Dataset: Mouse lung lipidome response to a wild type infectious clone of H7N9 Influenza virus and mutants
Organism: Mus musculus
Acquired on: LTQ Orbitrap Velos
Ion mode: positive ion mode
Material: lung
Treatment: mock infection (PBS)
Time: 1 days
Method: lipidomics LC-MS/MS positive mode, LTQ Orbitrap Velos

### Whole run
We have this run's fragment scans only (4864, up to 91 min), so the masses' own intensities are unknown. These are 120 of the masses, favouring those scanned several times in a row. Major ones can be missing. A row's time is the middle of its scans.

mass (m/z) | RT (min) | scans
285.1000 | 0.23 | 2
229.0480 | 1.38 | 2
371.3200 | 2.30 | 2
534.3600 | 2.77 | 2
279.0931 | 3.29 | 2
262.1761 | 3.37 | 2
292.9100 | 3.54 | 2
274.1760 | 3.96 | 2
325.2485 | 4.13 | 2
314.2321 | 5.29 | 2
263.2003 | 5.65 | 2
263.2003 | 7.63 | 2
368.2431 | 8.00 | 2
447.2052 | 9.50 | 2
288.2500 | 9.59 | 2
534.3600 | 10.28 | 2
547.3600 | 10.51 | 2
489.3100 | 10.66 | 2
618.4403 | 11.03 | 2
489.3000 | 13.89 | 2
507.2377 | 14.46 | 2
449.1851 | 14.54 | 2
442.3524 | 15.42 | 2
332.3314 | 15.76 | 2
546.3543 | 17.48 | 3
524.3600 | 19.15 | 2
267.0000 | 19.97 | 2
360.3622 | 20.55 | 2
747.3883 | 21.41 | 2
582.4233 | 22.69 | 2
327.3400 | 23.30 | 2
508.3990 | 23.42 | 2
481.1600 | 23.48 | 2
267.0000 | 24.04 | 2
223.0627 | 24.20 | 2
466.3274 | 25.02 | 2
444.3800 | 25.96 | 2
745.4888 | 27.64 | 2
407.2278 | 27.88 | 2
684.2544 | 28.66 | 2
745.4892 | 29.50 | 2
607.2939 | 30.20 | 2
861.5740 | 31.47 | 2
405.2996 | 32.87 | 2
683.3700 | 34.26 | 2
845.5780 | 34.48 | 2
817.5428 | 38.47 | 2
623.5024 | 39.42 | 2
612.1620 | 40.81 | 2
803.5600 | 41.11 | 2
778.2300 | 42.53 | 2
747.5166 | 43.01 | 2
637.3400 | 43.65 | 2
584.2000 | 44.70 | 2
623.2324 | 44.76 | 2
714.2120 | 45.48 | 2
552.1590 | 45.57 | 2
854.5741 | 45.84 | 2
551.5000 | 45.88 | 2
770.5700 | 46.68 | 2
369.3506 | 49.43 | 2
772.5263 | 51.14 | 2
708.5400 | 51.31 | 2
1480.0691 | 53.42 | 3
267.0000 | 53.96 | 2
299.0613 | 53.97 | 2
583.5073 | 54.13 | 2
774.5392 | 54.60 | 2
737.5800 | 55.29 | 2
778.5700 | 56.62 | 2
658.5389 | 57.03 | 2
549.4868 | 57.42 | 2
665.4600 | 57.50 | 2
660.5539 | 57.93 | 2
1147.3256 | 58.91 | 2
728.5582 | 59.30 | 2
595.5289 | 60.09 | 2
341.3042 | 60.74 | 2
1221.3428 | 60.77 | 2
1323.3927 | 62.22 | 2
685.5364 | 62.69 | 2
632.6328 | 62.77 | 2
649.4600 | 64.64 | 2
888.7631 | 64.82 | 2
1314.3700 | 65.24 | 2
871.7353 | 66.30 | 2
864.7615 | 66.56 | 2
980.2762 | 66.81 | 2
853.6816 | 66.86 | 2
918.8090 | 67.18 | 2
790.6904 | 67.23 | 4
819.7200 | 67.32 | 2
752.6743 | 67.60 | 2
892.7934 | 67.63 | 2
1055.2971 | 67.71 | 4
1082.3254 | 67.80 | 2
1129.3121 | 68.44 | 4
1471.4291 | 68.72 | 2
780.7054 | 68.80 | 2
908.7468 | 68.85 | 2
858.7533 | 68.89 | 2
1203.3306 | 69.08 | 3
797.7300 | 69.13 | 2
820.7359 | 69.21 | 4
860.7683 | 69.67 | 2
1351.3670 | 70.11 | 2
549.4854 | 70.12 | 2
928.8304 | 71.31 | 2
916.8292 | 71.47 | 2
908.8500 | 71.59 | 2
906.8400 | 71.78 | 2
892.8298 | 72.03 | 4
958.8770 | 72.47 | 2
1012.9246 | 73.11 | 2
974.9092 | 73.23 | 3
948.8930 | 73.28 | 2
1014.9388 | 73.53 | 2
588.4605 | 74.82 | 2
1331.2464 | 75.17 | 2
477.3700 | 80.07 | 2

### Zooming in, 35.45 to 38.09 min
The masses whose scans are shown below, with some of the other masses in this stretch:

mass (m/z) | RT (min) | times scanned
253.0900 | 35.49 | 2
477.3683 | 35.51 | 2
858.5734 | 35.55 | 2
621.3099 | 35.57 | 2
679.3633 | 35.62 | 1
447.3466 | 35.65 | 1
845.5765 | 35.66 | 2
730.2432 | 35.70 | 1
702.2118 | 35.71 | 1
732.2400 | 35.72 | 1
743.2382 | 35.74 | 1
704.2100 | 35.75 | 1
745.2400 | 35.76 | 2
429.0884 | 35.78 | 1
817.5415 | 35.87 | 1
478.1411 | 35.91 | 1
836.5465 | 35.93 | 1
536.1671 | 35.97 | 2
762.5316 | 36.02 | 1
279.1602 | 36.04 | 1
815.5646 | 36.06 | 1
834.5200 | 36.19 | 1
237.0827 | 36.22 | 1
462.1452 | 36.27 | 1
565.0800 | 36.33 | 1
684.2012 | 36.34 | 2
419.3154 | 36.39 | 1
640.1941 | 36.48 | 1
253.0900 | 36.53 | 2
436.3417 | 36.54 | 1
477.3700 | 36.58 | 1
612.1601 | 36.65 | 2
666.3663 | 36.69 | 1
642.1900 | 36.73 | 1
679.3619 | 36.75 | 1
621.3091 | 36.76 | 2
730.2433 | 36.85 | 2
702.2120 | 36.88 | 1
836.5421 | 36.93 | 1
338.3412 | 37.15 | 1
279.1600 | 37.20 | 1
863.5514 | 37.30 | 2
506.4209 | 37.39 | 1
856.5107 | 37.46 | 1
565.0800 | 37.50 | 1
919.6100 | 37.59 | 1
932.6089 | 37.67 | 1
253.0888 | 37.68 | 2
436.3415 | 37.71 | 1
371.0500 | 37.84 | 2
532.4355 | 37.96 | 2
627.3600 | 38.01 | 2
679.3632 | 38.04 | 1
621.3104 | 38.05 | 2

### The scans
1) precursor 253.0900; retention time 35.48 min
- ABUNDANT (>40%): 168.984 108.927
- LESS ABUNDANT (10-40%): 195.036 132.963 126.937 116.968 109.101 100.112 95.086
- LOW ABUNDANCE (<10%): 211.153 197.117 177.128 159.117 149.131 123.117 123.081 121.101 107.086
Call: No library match. Formula: undetermined. By mass alone: 121.101 C9H13+, 109.101 C8H13+, 107.086 C8H11+, 95.086 C7H11+.

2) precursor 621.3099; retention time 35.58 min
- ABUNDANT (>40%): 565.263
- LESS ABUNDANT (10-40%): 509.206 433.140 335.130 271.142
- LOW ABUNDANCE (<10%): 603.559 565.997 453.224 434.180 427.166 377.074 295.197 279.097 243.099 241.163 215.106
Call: Composition C33H51O7P2+; not identified further. A better scan would help confirm this.

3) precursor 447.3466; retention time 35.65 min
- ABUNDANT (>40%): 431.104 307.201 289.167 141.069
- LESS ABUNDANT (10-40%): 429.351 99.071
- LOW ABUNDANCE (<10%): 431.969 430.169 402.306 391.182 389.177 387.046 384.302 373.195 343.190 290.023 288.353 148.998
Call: Tentative composition C28H47O4+. This ion alone may not settle the call. Much of the strong signal is not assigned to this ion.

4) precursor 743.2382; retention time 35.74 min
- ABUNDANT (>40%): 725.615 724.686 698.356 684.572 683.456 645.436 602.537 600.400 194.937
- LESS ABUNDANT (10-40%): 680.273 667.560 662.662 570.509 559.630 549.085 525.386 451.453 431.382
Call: Tentative composition C33H43O19+. Much of the strong signal is not assigned to this ion.

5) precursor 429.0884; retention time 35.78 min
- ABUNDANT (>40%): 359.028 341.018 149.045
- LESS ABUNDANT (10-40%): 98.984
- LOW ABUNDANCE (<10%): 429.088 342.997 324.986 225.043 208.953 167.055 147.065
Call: Reads as siloxane background ion. Estimated probability 0.95.

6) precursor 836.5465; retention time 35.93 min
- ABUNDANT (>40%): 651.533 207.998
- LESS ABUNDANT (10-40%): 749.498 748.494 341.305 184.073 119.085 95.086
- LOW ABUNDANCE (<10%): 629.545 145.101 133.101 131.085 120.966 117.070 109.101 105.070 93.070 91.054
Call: Level 3: PS 40:6 | C46H78NO10P | [M+H]+.
Peak formulas, by exact mass: 91.054 C7H7+; 93.070 C7H9+; 95.086 C7H11+; 105.070 C8H9+; 109.101 C8H13+; 117.070 C9H9+; 119.085 C9H11+; 131.085 C10H11+; 133.101 C10H13+; 145.101 C11H13+; 341.305 C21H41O3+; 748.494 C42H71NO8P+ loss of C4H8O2

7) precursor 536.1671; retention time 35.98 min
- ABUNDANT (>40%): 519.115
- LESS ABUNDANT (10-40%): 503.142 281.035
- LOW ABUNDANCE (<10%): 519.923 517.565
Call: Reads as siloxane background ion. A better scan would help confirm this. Estimated probability 0.93.

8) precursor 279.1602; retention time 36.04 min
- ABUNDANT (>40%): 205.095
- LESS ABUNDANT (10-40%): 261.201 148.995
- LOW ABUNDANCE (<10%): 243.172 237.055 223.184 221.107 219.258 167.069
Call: Tentative composition C16H23O4+. Much of the strong signal is not assigned to this ion.

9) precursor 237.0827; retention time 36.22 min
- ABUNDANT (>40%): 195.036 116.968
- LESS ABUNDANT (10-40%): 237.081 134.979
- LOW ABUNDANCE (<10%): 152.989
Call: Reads as inorganic or metal-containing ion. Estimated probability 0.93.

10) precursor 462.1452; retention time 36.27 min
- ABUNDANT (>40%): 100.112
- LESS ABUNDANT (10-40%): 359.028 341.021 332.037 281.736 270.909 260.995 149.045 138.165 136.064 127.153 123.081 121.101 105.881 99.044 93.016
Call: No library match. Formula: undetermined. By mass alone: 123.081 C8H11O+, 121.101 C9H13+, 100.112 C6H14N+.

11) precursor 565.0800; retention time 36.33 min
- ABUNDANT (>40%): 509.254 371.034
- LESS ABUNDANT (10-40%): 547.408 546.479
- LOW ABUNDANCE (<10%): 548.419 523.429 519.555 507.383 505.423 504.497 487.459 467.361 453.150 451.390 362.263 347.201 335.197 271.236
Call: Tentative composition C16H27N2O16P2+. A better scan would help confirm this.

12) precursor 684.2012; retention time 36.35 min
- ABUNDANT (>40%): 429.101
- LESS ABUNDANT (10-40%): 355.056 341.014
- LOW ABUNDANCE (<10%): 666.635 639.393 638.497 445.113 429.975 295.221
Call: Reads as siloxane background ion. A better scan would help confirm this. Estimated probability 0.93.

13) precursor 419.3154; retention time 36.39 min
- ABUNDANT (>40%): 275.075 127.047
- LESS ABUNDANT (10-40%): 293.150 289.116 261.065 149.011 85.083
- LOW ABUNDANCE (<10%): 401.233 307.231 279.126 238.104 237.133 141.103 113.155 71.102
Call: Tentative composition C26H43O4+. A better scan would help confirm this. Much of the strong signal is not assigned to this ion.

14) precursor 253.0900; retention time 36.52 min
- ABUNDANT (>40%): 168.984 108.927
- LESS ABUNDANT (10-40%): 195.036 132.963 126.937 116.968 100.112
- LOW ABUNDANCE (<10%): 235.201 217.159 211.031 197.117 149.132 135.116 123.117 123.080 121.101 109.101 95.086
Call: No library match. Formula: undetermined. By mass alone: 123.117 C9H15+, 123.080 C8H11O+, 121.101 C9H13+, 109.101 C8H13+, 95.086 C7H11+.

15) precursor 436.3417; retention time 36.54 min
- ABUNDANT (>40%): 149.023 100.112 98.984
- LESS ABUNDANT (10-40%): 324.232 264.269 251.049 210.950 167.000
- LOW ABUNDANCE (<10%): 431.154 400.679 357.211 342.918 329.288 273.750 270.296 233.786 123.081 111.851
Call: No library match. Formula: undetermined. By mass alone: 123.081 C8H11O+, 100.112 C6H14N+.

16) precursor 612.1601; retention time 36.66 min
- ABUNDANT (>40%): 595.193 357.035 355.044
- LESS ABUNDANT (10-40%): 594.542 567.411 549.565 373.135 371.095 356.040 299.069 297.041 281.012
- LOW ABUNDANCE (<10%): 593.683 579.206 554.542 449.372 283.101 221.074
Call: Reads as siloxane background ion. A better scan would help confirm this. Estimated probability 0.93.

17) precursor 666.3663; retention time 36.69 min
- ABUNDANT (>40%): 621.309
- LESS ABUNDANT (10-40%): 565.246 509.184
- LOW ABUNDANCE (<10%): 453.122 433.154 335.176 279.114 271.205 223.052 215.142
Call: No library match. Formula candidates: C29H57NNaO14+ 0.16. Losses from the precursor: C2H7N to 621.309.

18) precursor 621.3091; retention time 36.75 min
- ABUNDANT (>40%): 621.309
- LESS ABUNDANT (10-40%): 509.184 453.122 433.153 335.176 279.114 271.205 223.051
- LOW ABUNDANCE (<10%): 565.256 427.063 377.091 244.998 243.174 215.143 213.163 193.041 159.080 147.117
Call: Likely formula C33H50O7P2 ([M+H]+, ion C33H51O7P2+). Estimated probability 0.96.
Peak formulas, by exact mass: 147.117 C11H15+; 159.080 C11H11O+; 213.163 C16H21+; 215.143 C15H19O+; 223.051 C11H12O3P+; 243.174 C17H23O+; 244.998 C5H11O7P2+; 271.205 C19H27O+; 279.114 C15H20O3P+; 377.091 C15H23O7P2+; 433.153 C19H31O7P2+ loss of C14H20; 453.122 C21H27O7P2+ loss of C12H24; 509.184 C25H35O7P2+ loss of C8H16; 621.309 precursor

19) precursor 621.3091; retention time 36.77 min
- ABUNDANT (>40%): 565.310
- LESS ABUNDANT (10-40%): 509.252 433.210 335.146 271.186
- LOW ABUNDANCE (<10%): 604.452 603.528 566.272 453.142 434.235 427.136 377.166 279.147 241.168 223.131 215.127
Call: Composition C33H51O7P2+; not identified further. A better scan would help confirm this.

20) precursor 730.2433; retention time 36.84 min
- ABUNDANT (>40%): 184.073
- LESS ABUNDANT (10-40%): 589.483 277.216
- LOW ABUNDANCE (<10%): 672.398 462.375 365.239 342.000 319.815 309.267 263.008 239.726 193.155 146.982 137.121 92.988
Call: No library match. Formula candidates: C30H46NNaO16P+ 0.26.

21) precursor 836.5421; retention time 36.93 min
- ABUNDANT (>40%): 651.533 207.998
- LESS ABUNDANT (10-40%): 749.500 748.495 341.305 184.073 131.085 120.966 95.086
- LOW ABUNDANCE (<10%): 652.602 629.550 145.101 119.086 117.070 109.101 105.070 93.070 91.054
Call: PS 40:6, C46H78NO10P, [M+H]+; phosphatidylserine by its class-specific fragments.
Peak formulas, by exact mass: 91.054 C7H7+; 93.070 C7H9+; 95.086 C7H11+; 105.070 C8H9+; 109.101 C8H13+; 117.070 C9H9+; 119.086 C9H11+; 131.085 C10H11+; 145.101 C11H13+; 341.305 C21H41O3+; 629.550 C41H73O4+; 652.602 C44H78NO2+ loss of C2HO8P; 748.495 C42H71NO8P+ loss of C4H8O2

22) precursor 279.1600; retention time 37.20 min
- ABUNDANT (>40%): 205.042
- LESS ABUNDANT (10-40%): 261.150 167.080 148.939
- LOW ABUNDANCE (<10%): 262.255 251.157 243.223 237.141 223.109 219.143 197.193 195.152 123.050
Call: Tentative composition C16H23O4+. A better scan would help confirm this. Much of the strong signal is not assigned to this ion.

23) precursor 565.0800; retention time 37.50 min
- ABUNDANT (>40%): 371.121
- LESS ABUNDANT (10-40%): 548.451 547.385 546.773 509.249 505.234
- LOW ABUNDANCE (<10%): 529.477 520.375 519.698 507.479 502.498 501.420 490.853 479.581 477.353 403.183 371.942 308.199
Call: [M+H]+ of C16H26N2O16P2; a weak lead is dTDP-D-glucose, Cc1cn(C2CC(O)C(COP(=O)(O)OP(=O)(O)OC3OC(CO)C(O)C(O)C3O)O2)c(=O)[nH]c1=O or something close to it. A better scan would help confirm this. Estimated probability 0.51.
Peak formulas, by exact mass: 371.121 C12H24N2O9P+ loss of C4H3O7P

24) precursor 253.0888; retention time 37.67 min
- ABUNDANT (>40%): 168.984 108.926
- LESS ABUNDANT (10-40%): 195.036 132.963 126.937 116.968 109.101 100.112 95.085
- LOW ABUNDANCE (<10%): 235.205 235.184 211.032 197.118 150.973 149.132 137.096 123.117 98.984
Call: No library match. Formula: undetermined. By mass alone: 149.132 C11H17+, 137.096 C9H13O+, 123.117 C9H15+, 109.101 C8H13+, 95.085 C7H11+.

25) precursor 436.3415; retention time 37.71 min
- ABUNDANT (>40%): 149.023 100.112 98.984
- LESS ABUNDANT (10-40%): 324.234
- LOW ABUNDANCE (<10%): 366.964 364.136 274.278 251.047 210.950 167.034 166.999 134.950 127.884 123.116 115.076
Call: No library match. Formula: undetermined. By mass alone: 123.116 C9H15+, 115.076 C6H11O2+, 100.112 C6H14N+.

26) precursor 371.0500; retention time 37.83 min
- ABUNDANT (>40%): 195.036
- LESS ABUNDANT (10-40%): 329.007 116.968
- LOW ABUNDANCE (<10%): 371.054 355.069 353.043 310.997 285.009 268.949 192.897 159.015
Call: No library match. Formula candidates: C15H16O9P+ 0.30.

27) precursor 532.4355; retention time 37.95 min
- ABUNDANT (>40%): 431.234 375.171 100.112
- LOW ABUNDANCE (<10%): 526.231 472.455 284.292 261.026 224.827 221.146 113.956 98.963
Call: Tentative composition C33H58NO4+. A better scan would help confirm this. Much of the strong signal is not assigned to this ion.

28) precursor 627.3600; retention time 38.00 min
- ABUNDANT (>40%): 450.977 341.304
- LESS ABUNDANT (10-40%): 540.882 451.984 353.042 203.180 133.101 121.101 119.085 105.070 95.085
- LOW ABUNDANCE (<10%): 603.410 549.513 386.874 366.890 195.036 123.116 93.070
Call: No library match. Formula: undetermined. By mass alone: 133.101 C10H13+, 123.116 C9H15+, 121.101 C9H13+, 119.085 C9H11+, 105.070 C8H9+, 95.085 C7H11+, 93.070 C7H9+.

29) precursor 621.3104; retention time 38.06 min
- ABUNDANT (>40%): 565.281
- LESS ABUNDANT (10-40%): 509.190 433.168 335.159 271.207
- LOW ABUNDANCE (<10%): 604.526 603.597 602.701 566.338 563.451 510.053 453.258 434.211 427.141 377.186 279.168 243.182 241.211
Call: Likely formula C33H50O7P2 ([M+H]+, ion C33H51O7P2+). Estimated probability 0.89. Class: Benzene and substituted derivatives. A better scan would help confirm this.
Peak formulas, by exact mass: 271.207 C19H27O+; 433.168 C23H31O4P2+ loss of C10H20O3; 453.258 C28H38O3P+ loss of C5H13O4P; 565.281 C30H47O6P2+ loss of C3H4O
Ranked candidates for C33H50O7P2 [M+H]+: CC(C)(C)c1ccc(OP2OCC3(CO2)COP(=O)(Oc2ccc(C(C)(C)C)cc2C(C)(C)C)OC3)c(C(C)(C)C)c1 (0.29); CC(C)(C)c1ccc(OP2(=O)OCC3(CO2)COP(=O)(c2ccc(C(C)(C)C)cc2C(C)(C)C)OC3)c(C(C)(C)C)c1 (in silico) (0.03); something else (0.68)

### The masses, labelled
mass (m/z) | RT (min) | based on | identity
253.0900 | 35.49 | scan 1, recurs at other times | no label (perhaps background, or a peak's tail)
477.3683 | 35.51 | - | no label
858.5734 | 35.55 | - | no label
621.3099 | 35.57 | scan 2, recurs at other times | probably C33H51O7P2+ (perhaps background, or a peak's tail)
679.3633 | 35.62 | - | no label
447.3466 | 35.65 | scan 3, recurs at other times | tentatively C28H47O4+ (the spectrum may be mixed) (perhaps background, or a peak's tail)
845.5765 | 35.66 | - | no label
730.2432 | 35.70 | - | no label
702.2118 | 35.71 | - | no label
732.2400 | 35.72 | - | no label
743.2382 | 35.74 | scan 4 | tentatively C33H43O19+ (the spectrum may be mixed)
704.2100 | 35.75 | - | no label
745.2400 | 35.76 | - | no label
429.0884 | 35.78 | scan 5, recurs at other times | probably a siloxane background ion (perhaps background, or a peak's tail)
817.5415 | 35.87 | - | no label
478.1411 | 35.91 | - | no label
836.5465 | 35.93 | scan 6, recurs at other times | PS 40:6, C46H78NO10P [M+H]+ (perhaps background, or a peak's tail)
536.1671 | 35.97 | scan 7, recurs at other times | probably a siloxane background ion (perhaps background, or a peak's tail)
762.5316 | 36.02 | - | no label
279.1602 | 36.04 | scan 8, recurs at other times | tentatively C16H23O4+ (the spectrum may be mixed) (perhaps background, or a peak's tail)
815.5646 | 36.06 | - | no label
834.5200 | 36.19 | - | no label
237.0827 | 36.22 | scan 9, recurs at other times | probably an inorganic or metal-containing ion (perhaps background, or a peak's tail)
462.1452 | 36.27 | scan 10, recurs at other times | no label (perhaps background, or a peak's tail)
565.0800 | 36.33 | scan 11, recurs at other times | tentatively C16H27N2O16P2+ (perhaps background, or a peak's tail)
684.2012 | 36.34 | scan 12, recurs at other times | probably a siloxane background ion (perhaps background, or a peak's tail)
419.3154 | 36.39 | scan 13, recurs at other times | tentatively C26H43O4+ (the spectrum may be mixed) (perhaps background, or a peak's tail)
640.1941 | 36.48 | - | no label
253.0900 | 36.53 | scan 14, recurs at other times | no label (perhaps background, or a peak's tail)
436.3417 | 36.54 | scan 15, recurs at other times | no label (perhaps background, or a peak's tail)
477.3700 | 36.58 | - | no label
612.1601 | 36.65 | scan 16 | probably a siloxane background ion
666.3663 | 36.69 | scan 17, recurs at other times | no label (perhaps background, or a peak's tail)
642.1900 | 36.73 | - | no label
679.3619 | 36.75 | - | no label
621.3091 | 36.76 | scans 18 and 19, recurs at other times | probably C33H50O7P2 [M+H]+ (perhaps background, or a peak's tail)
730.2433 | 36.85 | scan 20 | no label
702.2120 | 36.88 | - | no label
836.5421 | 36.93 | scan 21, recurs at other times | PS 40:6, C46H78NO10P [M+H]+ (perhaps background, or a peak's tail)
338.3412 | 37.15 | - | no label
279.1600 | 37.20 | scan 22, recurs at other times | tentatively C16H23O4+ (the spectrum may be mixed) (perhaps background, or a peak's tail)
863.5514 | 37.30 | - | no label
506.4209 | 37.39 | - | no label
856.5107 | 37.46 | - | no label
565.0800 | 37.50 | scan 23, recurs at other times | tentatively dTDP-D-glucose or an isomer, C16H26N2O16P2 [M+H]+ (perhaps background, or a peak's tail)
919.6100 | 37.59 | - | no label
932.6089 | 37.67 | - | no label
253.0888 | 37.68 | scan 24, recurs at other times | no label (perhaps background, or a peak's tail)
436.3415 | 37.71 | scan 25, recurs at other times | no label (perhaps background, or a peak's tail)
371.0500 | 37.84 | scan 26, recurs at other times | no label (perhaps background, or a peak's tail)
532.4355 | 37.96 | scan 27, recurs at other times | tentatively C33H58NO4+ (the spectrum may be mixed) (perhaps background, or a peak's tail)
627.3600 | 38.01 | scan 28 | no label
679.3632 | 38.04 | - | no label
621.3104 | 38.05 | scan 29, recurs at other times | probably C33H50O7P2 [M+H]+ (perhaps background, or a peak's tail)